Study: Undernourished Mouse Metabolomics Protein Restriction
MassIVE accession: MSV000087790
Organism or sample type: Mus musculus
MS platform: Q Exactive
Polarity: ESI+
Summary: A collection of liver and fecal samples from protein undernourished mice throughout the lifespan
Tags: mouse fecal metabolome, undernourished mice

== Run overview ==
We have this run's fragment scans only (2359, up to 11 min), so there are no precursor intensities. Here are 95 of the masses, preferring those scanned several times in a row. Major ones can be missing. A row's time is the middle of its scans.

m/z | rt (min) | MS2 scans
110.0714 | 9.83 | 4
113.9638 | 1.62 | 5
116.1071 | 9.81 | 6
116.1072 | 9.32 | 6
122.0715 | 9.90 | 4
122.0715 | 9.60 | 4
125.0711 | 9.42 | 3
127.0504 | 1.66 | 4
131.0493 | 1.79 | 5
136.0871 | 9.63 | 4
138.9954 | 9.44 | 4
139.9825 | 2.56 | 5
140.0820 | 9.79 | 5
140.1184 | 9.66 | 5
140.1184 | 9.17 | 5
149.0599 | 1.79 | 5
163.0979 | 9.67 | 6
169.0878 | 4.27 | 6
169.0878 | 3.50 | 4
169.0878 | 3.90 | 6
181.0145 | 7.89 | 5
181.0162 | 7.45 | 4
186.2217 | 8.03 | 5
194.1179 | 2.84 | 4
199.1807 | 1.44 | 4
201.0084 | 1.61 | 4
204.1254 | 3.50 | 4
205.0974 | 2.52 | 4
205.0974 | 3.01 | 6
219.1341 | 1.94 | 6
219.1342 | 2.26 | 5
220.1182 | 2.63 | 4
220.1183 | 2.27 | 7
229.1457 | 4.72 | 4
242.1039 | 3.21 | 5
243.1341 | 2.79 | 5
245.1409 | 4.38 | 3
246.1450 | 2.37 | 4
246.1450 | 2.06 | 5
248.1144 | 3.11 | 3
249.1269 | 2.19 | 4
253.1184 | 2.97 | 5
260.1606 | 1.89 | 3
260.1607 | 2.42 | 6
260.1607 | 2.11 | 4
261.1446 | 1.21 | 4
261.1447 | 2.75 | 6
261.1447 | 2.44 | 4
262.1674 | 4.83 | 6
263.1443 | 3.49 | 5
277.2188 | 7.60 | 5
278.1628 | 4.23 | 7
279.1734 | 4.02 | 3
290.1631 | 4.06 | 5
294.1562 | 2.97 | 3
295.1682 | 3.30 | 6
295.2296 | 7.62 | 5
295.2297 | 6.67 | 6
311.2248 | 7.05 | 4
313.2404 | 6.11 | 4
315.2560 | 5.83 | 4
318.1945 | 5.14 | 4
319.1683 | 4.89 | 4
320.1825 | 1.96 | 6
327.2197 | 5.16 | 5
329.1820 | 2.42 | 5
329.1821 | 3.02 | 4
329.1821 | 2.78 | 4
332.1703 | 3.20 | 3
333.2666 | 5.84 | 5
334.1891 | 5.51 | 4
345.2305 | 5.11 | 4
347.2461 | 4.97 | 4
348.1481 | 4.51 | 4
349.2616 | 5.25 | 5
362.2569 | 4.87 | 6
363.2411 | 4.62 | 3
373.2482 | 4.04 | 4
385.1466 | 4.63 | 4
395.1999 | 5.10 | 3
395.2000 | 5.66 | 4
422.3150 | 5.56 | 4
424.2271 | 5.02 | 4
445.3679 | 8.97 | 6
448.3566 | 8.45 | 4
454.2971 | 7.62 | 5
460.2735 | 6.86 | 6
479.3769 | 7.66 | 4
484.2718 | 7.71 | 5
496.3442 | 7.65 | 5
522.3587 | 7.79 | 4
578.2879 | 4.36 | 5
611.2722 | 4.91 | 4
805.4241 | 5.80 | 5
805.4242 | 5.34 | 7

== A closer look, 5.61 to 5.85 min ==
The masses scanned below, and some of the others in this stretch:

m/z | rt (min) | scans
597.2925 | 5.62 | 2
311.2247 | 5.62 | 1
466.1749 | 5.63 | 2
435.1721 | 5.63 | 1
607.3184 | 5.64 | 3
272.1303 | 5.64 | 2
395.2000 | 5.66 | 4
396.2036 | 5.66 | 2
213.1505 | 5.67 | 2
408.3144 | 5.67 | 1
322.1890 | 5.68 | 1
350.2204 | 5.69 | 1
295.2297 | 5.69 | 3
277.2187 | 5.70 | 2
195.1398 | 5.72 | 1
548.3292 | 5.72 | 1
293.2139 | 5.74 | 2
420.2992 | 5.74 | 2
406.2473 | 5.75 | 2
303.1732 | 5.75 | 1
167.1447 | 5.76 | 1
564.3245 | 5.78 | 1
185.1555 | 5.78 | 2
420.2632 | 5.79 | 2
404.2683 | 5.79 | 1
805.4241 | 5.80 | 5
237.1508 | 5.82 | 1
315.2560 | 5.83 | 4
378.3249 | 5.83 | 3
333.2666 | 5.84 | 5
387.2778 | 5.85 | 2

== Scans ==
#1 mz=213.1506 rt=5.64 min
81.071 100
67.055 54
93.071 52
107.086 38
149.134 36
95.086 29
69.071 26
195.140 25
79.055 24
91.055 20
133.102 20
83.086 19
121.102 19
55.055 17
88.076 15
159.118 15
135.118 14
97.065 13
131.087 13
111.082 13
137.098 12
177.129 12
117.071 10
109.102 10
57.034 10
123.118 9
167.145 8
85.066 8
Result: The ion is C12H21O3+. A better scan would help confirm this. Estimated probability 0.98.
Annotated peaks:
55.055 = C4H7+
57.034 = C3H5O+
67.055 = C5H7+
69.071 = C5H9+
79.055 = C6H7+
81.071 = C6H9+
83.086 = C6H11+
85.066 = C5H9O+
91.055 = C7H7+
93.071 = C7H9+
95.086 = C7H11+
97.065 = C6H9O+
107.086 = C8H11+
109.102 = C8H13+
111.082 = C7H11O+
117.071 = C9H9+
121.102 = C9H13+
123.118 = C9H15+
131.087 = C10H11+
133.102 = C10H13+
135.118 = C10H15+
137.098 = C9H13O+
149.134 = C11H17+
159.118 = C12H15+
167.145 = C11H19O+
177.129 = C12H17O+
195.140 = C12H19O2+

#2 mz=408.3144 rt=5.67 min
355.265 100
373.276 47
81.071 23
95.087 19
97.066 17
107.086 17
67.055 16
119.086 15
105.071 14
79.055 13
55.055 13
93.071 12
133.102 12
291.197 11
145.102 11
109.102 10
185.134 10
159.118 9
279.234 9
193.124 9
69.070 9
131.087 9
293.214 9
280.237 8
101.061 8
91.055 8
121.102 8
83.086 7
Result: The ion is C24H42NO4+. Estimated probability 1.00. Class: Steroids and steroid derivatives.
Annotated peaks:
55.055 = C4H7+
67.055 = C5H7+
69.070 = C5H9+
79.055 = C6H7+
81.071 = C6H9+
83.086 = C6H11+
91.055 = C7H7+
93.071 = C7H9+
95.087 = C7H11+
97.066 = C6H9O+
101.061 = C5H9O2+
105.071 = C8H9+
107.086 = C8H11+
109.102 = C8H13+
119.086 = C9H11+
121.102 = C9H13+
131.087 = C10H11+
133.102 = C10H13+
145.102 = C11H13+
159.118 = C12H15+
185.134 = C14H17+
193.124 = C12H17O2+
279.234 = C18H31O2+
291.197 = C18H27O3+
293.214 = C18H29O3+
355.265 = C24H35O2+
373.276 = C24H37O3+
Possible structures for C24H38O4 [M+NH4]+ (probability):
Apocholic acid, CC(CCC(=O)O)C1CCC2=C3CCC4CC(O)CCC4(C)C3CC(O)C21C 37%
7alpha-hydroxy-3-oxo-5beta-cholan-24-oate, CC(CCC(=O)O)C1CCC2C3C(O)CC4CC(=O)CCC4(C)C3CCC12C 7%
none of these 56%

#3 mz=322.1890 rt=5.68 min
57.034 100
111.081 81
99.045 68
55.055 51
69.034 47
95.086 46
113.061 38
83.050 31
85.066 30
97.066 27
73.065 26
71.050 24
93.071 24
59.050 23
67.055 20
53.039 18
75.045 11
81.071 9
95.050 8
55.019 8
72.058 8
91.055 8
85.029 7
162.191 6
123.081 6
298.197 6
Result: C14H28NO7+; most likely C14H24O7 as [M+NH4]+. No structure assigned. Estimated probability 0.97.
Annotated peaks:
53.039 = C4H5+
55.019 = C3H3O+
55.055 = C4H7+
57.034 = C3H5O+
59.050 = C3H7O+
67.055 = C5H7+
69.034 = C4H5O+
71.050 = C4H7O+
73.065 = C4H9O+
75.045 = C3H7O2+
81.071 = C6H9+
83.050 = C5H7O+
85.029 = C4H5O2+
85.066 = C5H9O+
91.055 = C7H7+
93.071 = C7H9+
95.050 = C6H7O+
95.086 = C7H11+
97.066 = C6H9O+
99.045 = C5H7O2+
111.081 = C7H11O+
113.061 = C6H9O2+
123.081 = C8H11O+
Possible structures for C14H24O7 [M+NH4]+ (probability):
OCC(COCC1CO1)(COCC1CO1)COCC1CO1 7%
1,2,4-tris(oxiran-2-ylmethoxy)pentan-3-ol, CC(OCC1CO1)C(O)C(COCC1CO1)OCC1CO1 3%
none of these 90%

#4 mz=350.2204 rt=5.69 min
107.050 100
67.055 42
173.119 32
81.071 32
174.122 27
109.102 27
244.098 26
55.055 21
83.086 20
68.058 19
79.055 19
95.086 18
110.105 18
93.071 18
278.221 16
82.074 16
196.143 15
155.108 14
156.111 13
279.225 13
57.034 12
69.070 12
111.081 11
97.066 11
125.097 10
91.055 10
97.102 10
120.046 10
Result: Ion formula probably C16H32NO7+. The call may need more than this one scan. Estimated probability 0.58.
Annotated peaks:
55.055 = C4H7+
57.034 = C3H5O+
67.055 = C5H7+
69.070 = C5H9+
79.055 = C6H7+
81.071 = C6H9+
83.086 = C6H11+
91.055 = C7H7+
93.071 = C7H9+
95.086 = C7H11+
97.066 = C6H9O+
97.102 = C7H13+
107.050 = C7H7O+
109.102 = C8H13+
111.081 = C7H11O+
120.046 = C7H6NO+
125.097 = C8H13O+
155.108 = C9H15O2+
173.119 = C9H17O3+

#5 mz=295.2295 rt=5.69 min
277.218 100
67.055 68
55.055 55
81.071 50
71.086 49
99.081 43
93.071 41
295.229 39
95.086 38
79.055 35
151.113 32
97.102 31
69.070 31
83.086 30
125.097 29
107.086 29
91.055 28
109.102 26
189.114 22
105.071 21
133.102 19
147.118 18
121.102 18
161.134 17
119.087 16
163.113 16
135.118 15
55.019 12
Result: Ion formula probably C18H31O3+. Estimated probability 0.80.
Annotated peaks:
55.019 = C3H3O+
55.055 = C4H7+
67.055 = C5H7+
69.070 = C5H9+
71.086 = C5H11+
79.055 = C6H7+
81.071 = C6H9+
83.086 = C6H11+
91.055 = C7H7+
93.071 = C7H9+
95.086 = C7H11+
97.102 = C7H13+
99.081 = C6H11O+
105.071 = C8H9+
107.086 = C8H11+
109.102 = C8H13+
119.087 = C9H11+
121.102 = C9H13+
125.097 = C8H13O+
133.102 = C10H13+
135.118 = C10H15+
147.118 = C11H15+
151.113 = C10H15O+
161.134 = C12H17+
163.113 = C11H15O+
277.218 = C18H29O2+
295.229 = precursor

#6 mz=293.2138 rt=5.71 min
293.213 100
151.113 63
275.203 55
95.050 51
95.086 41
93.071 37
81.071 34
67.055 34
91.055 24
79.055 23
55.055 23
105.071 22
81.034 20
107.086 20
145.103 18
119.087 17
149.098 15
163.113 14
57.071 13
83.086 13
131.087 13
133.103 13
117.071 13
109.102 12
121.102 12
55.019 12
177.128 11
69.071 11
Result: The ion is C18H29O3+. Estimated probability 1.00.
Annotated peaks:
55.019 = C3H3O+
55.055 = C4H7+
57.071 = C4H9+
67.055 = C5H7+
69.071 = C5H9+
79.055 = C6H7+
81.034 = C5H5O+
81.071 = C6H9+
83.086 = C6H11+
91.055 = C7H7+
93.071 = C7H9+
95.050 = C6H7O+
95.086 = C7H11+
105.071 = C8H9+
107.086 = C8H11+
109.102 = C8H13+
117.071 = C9H9+
119.087 = C9H11+
121.102 = C9H13+
131.087 = C10H11+
133.103 = C10H13+
145.103 = C11H13+
149.098 = C10H13O+
151.113 = C10H15O+
163.113 = C11H15O+
177.128 = C12H17O+
275.203 = C18H27O2+
293.213 = precursor

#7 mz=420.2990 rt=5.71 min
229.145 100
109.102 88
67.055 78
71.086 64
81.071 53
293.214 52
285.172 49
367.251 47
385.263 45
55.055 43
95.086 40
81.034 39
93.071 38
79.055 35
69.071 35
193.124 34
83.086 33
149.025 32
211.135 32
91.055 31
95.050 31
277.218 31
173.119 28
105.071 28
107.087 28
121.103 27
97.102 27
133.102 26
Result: C21H42NO7+; most likely C21H38O7 as [M+NH4]+. No structure assigned. A better scan would help confirm this. Estimated probability 0.72.
Annotated peaks:
55.055 = C4H7+
67.055 = C5H7+
69.071 = C5H9+
71.086 = C5H11+
79.055 = C6H7+
81.034 = C5H5O+
81.071 = C6H9+
83.086 = C6H11+
91.055 = C7H7+
93.071 = C7H9+
95.050 = C6H7O+
95.086 = C7H11+
97.102 = C7H13+
105.071 = C8H9+
107.087 = C8H11+
109.102 = C8H13+
121.103 = C9H13+
133.102 = C10H13+
149.025 = C8H5O3+
173.119 = C9H17O3+
193.124 = C12H17O2+
211.135 = C12H19O3+
229.145 = C12H21O4+
277.218 = C18H29O2+
293.214 = C18H29O3+
367.251 = C21H35O5+
385.263 = C21H37O6+

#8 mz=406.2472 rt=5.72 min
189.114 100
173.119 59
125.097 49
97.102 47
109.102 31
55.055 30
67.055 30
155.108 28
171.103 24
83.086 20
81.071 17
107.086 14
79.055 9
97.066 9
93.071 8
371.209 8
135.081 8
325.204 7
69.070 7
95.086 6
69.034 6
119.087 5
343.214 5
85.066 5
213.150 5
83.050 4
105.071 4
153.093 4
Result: C19H36NO8+; most likely C19H32O8 as [M+NH4]+. No structure assigned. A better scan would help confirm this. Estimated probability 0.92.
Annotated peaks:
55.055 = C4H7+
67.055 = C5H7+
69.034 = C4H5O+
69.070 = C5H9+
79.055 = C6H7+
81.071 = C6H9+
83.050 = C5H7O+
83.086 = C6H11+
85.066 = C5H9O+
93.071 = C7H9+
95.086 = C7H11+
97.066 = C6H9O+
97.102 = C7H13+
105.071 = C8H9+
107.086 = C8H11+
109.102 = C8H13+
119.087 = C9H11+
125.097 = C8H13O+
135.081 = C9H11O+
153.093 = C9H13O2+
155.108 = C9H15O2+
171.103 = C9H15O3+
173.119 = C9H17O3+
189.114 = C9H17O4+
213.150 = C12H21O3+
325.204 = C18H29O5+
343.214 = C18H31O6+
371.209 = C19H31O7+
Possible structures for C19H32O8 [M+NH4]+ (probability):
9-(8-carboxyoctanoyloxymethoxy)-9-oxononanoic acid, O=C(O)CCCCCCCC(=O)OCOC(=O)CCCCCCCC(=O)O 18%
O=C(O)CCCCCCCC(=O)OC(CCCCCCCC(=O)O)C(=O)O (in silico) 3%
none of these 79%

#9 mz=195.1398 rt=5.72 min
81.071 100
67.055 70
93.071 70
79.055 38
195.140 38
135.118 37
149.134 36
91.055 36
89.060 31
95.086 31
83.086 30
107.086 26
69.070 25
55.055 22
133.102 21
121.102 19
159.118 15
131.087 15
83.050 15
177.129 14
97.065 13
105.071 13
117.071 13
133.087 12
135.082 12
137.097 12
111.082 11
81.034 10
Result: The ion is C12H19O2+. Estimated probability 1.00.
Annotated peaks:
55.055 = C4H7+
67.055 = C5H7+
69.070 = C5H9+
79.055 = C6H7+
81.034 = C5H5O+
81.071 = C6H9+
83.050 = C5H7O+
83.086 = C6H11+
91.055 = C7H7+
93.071 = C7H9+
95.086 = C7H11+
97.065 = C6H9O+
105.071 = C8H9+
107.086 = C8H11+
111.082 = C7H11O+
117.071 = C9H9+
121.102 = C9H13+
131.087 = C10H11+
133.102 = C10H13+
135.082 = C9H11O+
135.118 = C10H15+
137.097 = C9H13O+
149.134 = C11H17+
159.118 = C12H15+
177.129 = C12H17O+
195.140 = precursor

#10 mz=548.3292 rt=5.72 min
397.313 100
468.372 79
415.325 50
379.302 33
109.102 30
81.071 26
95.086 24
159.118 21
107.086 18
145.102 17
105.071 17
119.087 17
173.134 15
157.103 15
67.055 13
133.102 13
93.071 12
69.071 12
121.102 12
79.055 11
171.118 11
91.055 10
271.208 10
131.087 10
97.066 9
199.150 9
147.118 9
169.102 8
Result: The ion is C27H50NO8S+. Estimated probability 1.00. Class: Steroids and steroid derivatives.
Annotated peaks:
67.055 = C5H7+
69.071 = C5H9+
79.055 = C6H7+
81.071 = C6H9+
91.055 = C7H7+
93.071 = C7H9+
95.086 = C7H11+
97.066 = C6H9O+
105.071 = C8H9+
107.086 = C8H11+
109.102 = C8H13+
119.087 = C9H11+
121.102 = C9H13+
131.087 = C10H11+
133.102 = C10H13+
145.102 = C11H13+
147.118 = C11H15+
157.103 = C12H13+
159.118 = C12H15+
169.102 = C13H13+
171.118 = C13H15+
173.134 = C13H17+
199.150 = C15H19+
379.302 = C24H43OS+
397.313 = C24H45O2S+
415.325 = C24H47O3S+
468.372 = C27H50NO5+

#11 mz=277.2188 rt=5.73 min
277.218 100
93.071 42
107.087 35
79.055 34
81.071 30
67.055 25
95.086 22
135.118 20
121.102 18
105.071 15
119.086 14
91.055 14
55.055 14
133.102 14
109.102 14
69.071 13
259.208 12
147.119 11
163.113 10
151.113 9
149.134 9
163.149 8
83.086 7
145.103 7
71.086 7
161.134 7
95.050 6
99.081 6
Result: Ion formula probably C18H29O2+. Estimated probability 0.80.
Annotated peaks:
55.055 = C4H7+
67.055 = C5H7+
69.071 = C5H9+
71.086 = C5H11+
79.055 = C6H7+
81.071 = C6H9+
83.086 = C6H11+
91.055 = C7H7+
93.071 = C7H9+
95.050 = C6H7O+
95.086 = C7H11+
99.081 = C6H11O+
105.071 = C8H9+
107.087 = C8H11+
109.102 = C8H13+
119.086 = C9H11+
121.102 = C9H13+
133.102 = C10H13+
135.118 = C10H15+
145.103 = C11H13+
147.119 = C11H15+
149.134 = C11H17+
151.113 = C10H15O+
161.134 = C12H17+
163.113 = C11H15O+
163.149 = C12H19+
259.208 = C18H27O+
277.218 = precursor

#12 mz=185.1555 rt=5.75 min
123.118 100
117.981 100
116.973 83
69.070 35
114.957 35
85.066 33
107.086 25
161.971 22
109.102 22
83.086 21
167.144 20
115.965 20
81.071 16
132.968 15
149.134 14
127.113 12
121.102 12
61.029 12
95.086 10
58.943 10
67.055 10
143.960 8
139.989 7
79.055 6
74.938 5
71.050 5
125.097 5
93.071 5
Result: C11H21O2+; most likely C11H20O2 as [M+H]+. No structure assigned. Estimated probability 0.85.
Annotated peaks:
61.029 = C2H5O2+
67.055 = C5H7+
69.070 = C5H9+
71.050 = C4H7O+
79.055 = C6H7+
81.071 = C6H9+
83.086 = C6H11+
85.066 = C5H9O+
93.071 = C7H9+
95.086 = C7H11+
107.086 = C8H11+
109.102 = C8H13+
121.102 = C9H13+
123.118 = C9H15+
125.097 = C8H13O+
127.113 = C8H15O+
149.134 = C11H17+
167.144 = C11H19O+

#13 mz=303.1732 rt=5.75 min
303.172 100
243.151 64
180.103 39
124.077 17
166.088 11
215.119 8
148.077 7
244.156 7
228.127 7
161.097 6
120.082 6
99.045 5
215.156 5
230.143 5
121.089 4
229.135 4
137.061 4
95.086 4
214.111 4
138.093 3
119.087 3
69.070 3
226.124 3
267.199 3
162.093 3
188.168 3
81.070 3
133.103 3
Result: Tentatively CCC1=C(C)C(=O)NC1=Cc1[nH]c(C)c(CCC(=O)O)c1C or a related isomer (C17H22N2O3, [M+H]+). Estimated probability 0.51.
Annotated peaks:
69.070 = C5H9+
81.070 = C6H9+
95.086 = C7H11+
99.045 = C5H7O2+
119.087 = C9H11+
120.082 = C8H10N+
124.077 = C7H10NO+
133.103 = C10H13+
137.061 = C8H9O2+
138.093 = C8H12NO+
148.077 = C9H10NO+
161.097 = C11H13O+
162.093 = C10H12NO+
166.088 = C9H12NO2+
180.103 = C10H14NO2+
215.119 = C13H15N2O+
215.156 = C14H19N2+
226.124 = C15H16NO+
229.135 = C14H17N2O+
243.151 = C15H19N2O+
303.172 = precursor
Possible structures for C17H22N2O3 [M+H]+ (probability):
CCC1=C(C)C(=O)NC1=Cc1[nH]c(C)c(CCC(=O)O)c1C 36%
CCC1=C(CC)C(=Cc2[nH]cc(CCC(=O)O)c2C)NC1=O 3%
none of these 61%

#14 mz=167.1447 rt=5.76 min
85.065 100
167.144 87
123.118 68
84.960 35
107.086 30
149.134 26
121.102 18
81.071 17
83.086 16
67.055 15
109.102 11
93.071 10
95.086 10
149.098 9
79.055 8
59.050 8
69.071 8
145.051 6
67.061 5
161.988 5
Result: Elutes with scan 12, and together they fit one molecule, C11H20O2, as [M+H]+ there and [M+H-H2O]+ here. So this ion is probably C11H19O+.
Annotated peaks:
59.050 = C3H7O+
67.055 = C5H7+
69.071 = C5H9+
79.055 = C6H7+
81.071 = C6H9+
83.086 = C6H11+
85.065 = C5H9O+
93.071 = C7H9+
95.086 = C7H11+
107.086 = C8H11+
109.102 = C8H13+
121.102 = C9H13+
123.118 = C9H15+
149.134 = C11H17+
167.144 = precursor

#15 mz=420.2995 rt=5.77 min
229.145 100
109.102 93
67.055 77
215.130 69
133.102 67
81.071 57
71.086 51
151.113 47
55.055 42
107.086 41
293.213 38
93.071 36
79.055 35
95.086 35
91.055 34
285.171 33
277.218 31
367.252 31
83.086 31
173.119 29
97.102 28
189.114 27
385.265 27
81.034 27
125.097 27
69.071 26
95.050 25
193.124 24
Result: C21H42NO7+; most likely C21H38O7 as [M+NH4]+. No structure assigned. Estimated probability 0.77.
Annotated peaks:
55.055 = C4H7+
67.055 = C5H7+
69.071 = C5H9+
71.086 = C5H11+
79.055 = C6H7+
81.034 = C5H5O+
81.071 = C6H9+
83.086 = C6H11+
91.055 = C7H7+
93.071 = C7H9+
95.050 = C6H7O+
95.086 = C7H11+
97.102 = C7H13+
107.086 = C8H11+
109.102 = C8H13+
125.097 = C8H13O+
133.102 = C10H13+
151.113 = C10H15O+
173.119 = C9H17O3+
189.114 = C9H17O4+
193.124 = C12H17O2+
215.130 = C11H19O4+
229.145 = C12H21O4+
277.218 = C18H29O2+
293.213 = C18H29O3+
367.252 = C21H35O5+
385.265 = C21H37O6+

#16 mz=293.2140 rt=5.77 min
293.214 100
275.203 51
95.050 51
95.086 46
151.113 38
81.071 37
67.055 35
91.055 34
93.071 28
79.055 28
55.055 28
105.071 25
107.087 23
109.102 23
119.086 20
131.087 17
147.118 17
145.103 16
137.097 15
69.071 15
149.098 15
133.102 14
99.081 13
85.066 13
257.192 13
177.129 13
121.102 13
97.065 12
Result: The ion is C18H29O3+. Estimated probability 0.98. Class: Fatty Acyls. A better scan would help confirm this.
Annotated peaks:
55.055 = C4H7+
67.055 = C5H7+
69.071 = C5H9+
79.055 = C6H7+
81.071 = C6H9+
85.066 = C5H9O+
91.055 = C7H7+
93.071 = C7H9+
95.050 = C6H7O+
95.086 = C7H11+
97.065 = C6H9O+
99.081 = C6H11O+
105.071 = C8H9+
107.087 = C8H11+
109.102 = C8H13+
119.086 = C9H11+
121.102 = C9H13+
131.087 = C10H11+
133.102 = C10H13+
137.097 = C9H13O+
145.103 = C11H13+
147.118 = C11H15+
149.098 = C10H13O+
151.113 = C10H15O+
177.129 = C12H17O+
257.192 = C18H25O+
275.203 = C18H27O2+
293.214 = precursor

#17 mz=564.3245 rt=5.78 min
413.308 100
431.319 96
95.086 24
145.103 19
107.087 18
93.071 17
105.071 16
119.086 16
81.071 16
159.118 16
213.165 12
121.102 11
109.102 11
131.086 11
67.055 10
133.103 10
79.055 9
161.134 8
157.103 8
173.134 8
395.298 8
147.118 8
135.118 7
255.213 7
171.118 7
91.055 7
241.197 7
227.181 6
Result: C27H50NO9S+; most likely C27H46O9S as [M+NH4]+. No structure assigned. Estimated probability 0.98. Class: Steroids and steroid derivatives.
Annotated peaks:
67.055 = C5H7+
79.055 = C6H7+
81.071 = C6H9+
91.055 = C7H7+
93.071 = C7H9+
95.086 = C7H11+
105.071 = C8H9+
107.087 = C8H11+
109.102 = C8H13+
119.086 = C9H11+
121.102 = C9H13+
131.086 = C10H11+
133.103 = C10H13+
135.118 = C10H15+
145.103 = C11H13+
147.118 = C11H15+
157.103 = C12H13+
159.118 = C12H15+
161.134 = C12H17+
171.118 = C13H15+
173.134 = C13H17+
213.165 = C16H21+
227.181 = C17H23+
241.197 = C18H25+
255.213 = C19H27+
395.298 = C24H43O2S+
413.308 = C24H45O3S+
431.319 = C24H47O4S+

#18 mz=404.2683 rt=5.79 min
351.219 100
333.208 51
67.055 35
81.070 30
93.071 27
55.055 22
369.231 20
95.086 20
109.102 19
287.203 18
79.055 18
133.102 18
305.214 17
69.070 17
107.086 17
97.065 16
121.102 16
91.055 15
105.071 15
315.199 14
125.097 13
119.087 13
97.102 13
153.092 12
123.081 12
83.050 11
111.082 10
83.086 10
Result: Ion formula probably C20H38NO7+. This ion alone may not settle the call. Estimated probability 0.70.
Annotated peaks:
55.055 = C4H7+
67.055 = C5H7+
69.070 = C5H9+
79.055 = C6H7+
81.070 = C6H9+
83.050 = C5H7O+
83.086 = C6H11+
91.055 = C7H7+
93.071 = C7H9+
95.086 = C7H11+
97.065 = C6H9O+
97.102 = C7H13+
105.071 = C8H9+
107.086 = C8H11+
109.102 = C8H13+
111.082 = C7H11O+
119.087 = C9H11+
121.102 = C9H13+
123.081 = C8H11O+
125.097 = C8H13O+
133.102 = C10H13+
153.092 = C9H13O2+
287.203 = C19H27O2+
305.214 = C19H29O3+
315.199 = C20H27O3+
333.208 = C20H29O4+
351.219 = C20H31O5+
369.231 = C20H33O6+

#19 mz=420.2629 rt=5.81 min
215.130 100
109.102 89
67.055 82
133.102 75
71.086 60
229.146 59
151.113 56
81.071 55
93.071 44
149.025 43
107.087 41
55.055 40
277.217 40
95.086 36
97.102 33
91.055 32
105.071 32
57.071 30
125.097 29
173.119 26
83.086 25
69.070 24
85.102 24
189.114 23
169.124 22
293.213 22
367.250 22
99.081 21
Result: C20H38NO8+; most likely C20H34O8 as [M+NH4]+. No structure assigned. A better scan would help confirm this. Estimated probability 0.74.
Annotated peaks:
55.055 = C4H7+
57.071 = C4H9+
67.055 = C5H7+
69.070 = C5H9+
71.086 = C5H11+
81.071 = C6H9+
83.086 = C6H11+
85.102 = C6H13+
91.055 = C7H7+
93.071 = C7H9+
95.086 = C7H11+
97.102 = C7H13+
99.081 = C6H11O+
105.071 = C8H9+
107.087 = C8H11+
109.102 = C8H13+
125.097 = C8H13O+
133.102 = C10H13+
149.025 = C8H5O3+
151.113 = C10H15O+
169.124 = C10H17O2+
173.119 = C9H17O3+
189.114 = C9H17O4+
215.130 = C11H19O4+
229.146 = C12H21O4+
277.217 = C18H29O2+
293.213 = C18H29O3+
Possible structures for C20H34O8 [M+NH4]+ (probability):
5S-HETE di-endoperoxide, CCCCCC(O)CCC1OOC(C=CC(O)CCCC(=O)O)C2CC1OO2 11%
none of these 89%

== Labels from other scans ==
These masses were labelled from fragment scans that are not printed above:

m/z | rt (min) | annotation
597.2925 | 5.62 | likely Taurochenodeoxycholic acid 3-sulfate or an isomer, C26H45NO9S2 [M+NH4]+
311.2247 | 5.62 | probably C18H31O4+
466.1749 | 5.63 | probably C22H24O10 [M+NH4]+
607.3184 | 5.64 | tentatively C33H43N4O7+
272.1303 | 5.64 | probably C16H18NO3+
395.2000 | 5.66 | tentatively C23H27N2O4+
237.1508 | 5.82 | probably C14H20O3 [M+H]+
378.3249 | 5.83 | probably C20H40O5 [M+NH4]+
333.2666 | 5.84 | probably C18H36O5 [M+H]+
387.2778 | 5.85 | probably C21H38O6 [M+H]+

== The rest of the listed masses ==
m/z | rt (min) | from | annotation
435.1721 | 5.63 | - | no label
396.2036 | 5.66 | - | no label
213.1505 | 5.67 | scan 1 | probably C12H21O3+
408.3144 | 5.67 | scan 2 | C24H42NO4+
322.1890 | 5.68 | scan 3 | probably C14H24O7 [M+NH4]+
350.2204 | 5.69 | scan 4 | tentatively C16H32NO7+
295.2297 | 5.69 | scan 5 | tentatively C18H31O3+
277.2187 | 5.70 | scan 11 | tentatively C18H29O2+
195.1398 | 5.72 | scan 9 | C12H19O2+
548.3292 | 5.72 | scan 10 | C27H50NO8S+
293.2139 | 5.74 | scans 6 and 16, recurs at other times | C18H29O3+ (perhaps background, or a peak's tail)
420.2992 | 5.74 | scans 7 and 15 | probably C21H38O7 [M+NH4]+
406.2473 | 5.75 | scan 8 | probably C19H32O8 [M+NH4]+
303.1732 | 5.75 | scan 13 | tentatively CCC1=C(C)C(=O)NC1=Cc1[nH]c(C)c(CCC(=O)O)c1C or an isomer, C17H22N2O3 [M+H]+
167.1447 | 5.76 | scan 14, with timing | probably [M+H-H2O]+ of the molecule that gives 185.1555 (C11H20O2)
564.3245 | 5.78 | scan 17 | probably C27H46O9S [M+NH4]+
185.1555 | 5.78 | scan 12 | probably C11H20O2 [M+H]+
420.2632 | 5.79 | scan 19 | probably C20H34O8 [M+NH4]+
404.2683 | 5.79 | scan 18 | tentatively C20H38NO7+
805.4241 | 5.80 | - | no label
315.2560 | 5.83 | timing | probably [M+H-H2O]+ of the molecule that gives 333.2666 (C18H36O5)

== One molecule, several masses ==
- At 5.78 min, 2 masses probably come from one molecule, C11H20O2: 185.1555 [M+H]+ and 167.1447 [M+H-H2O]+.
- At 5.84 min, 2 masses probably come from one molecule, C18H36O5: 333.2666 [M+H]+ and 315.2560 [M+H-H2O]+.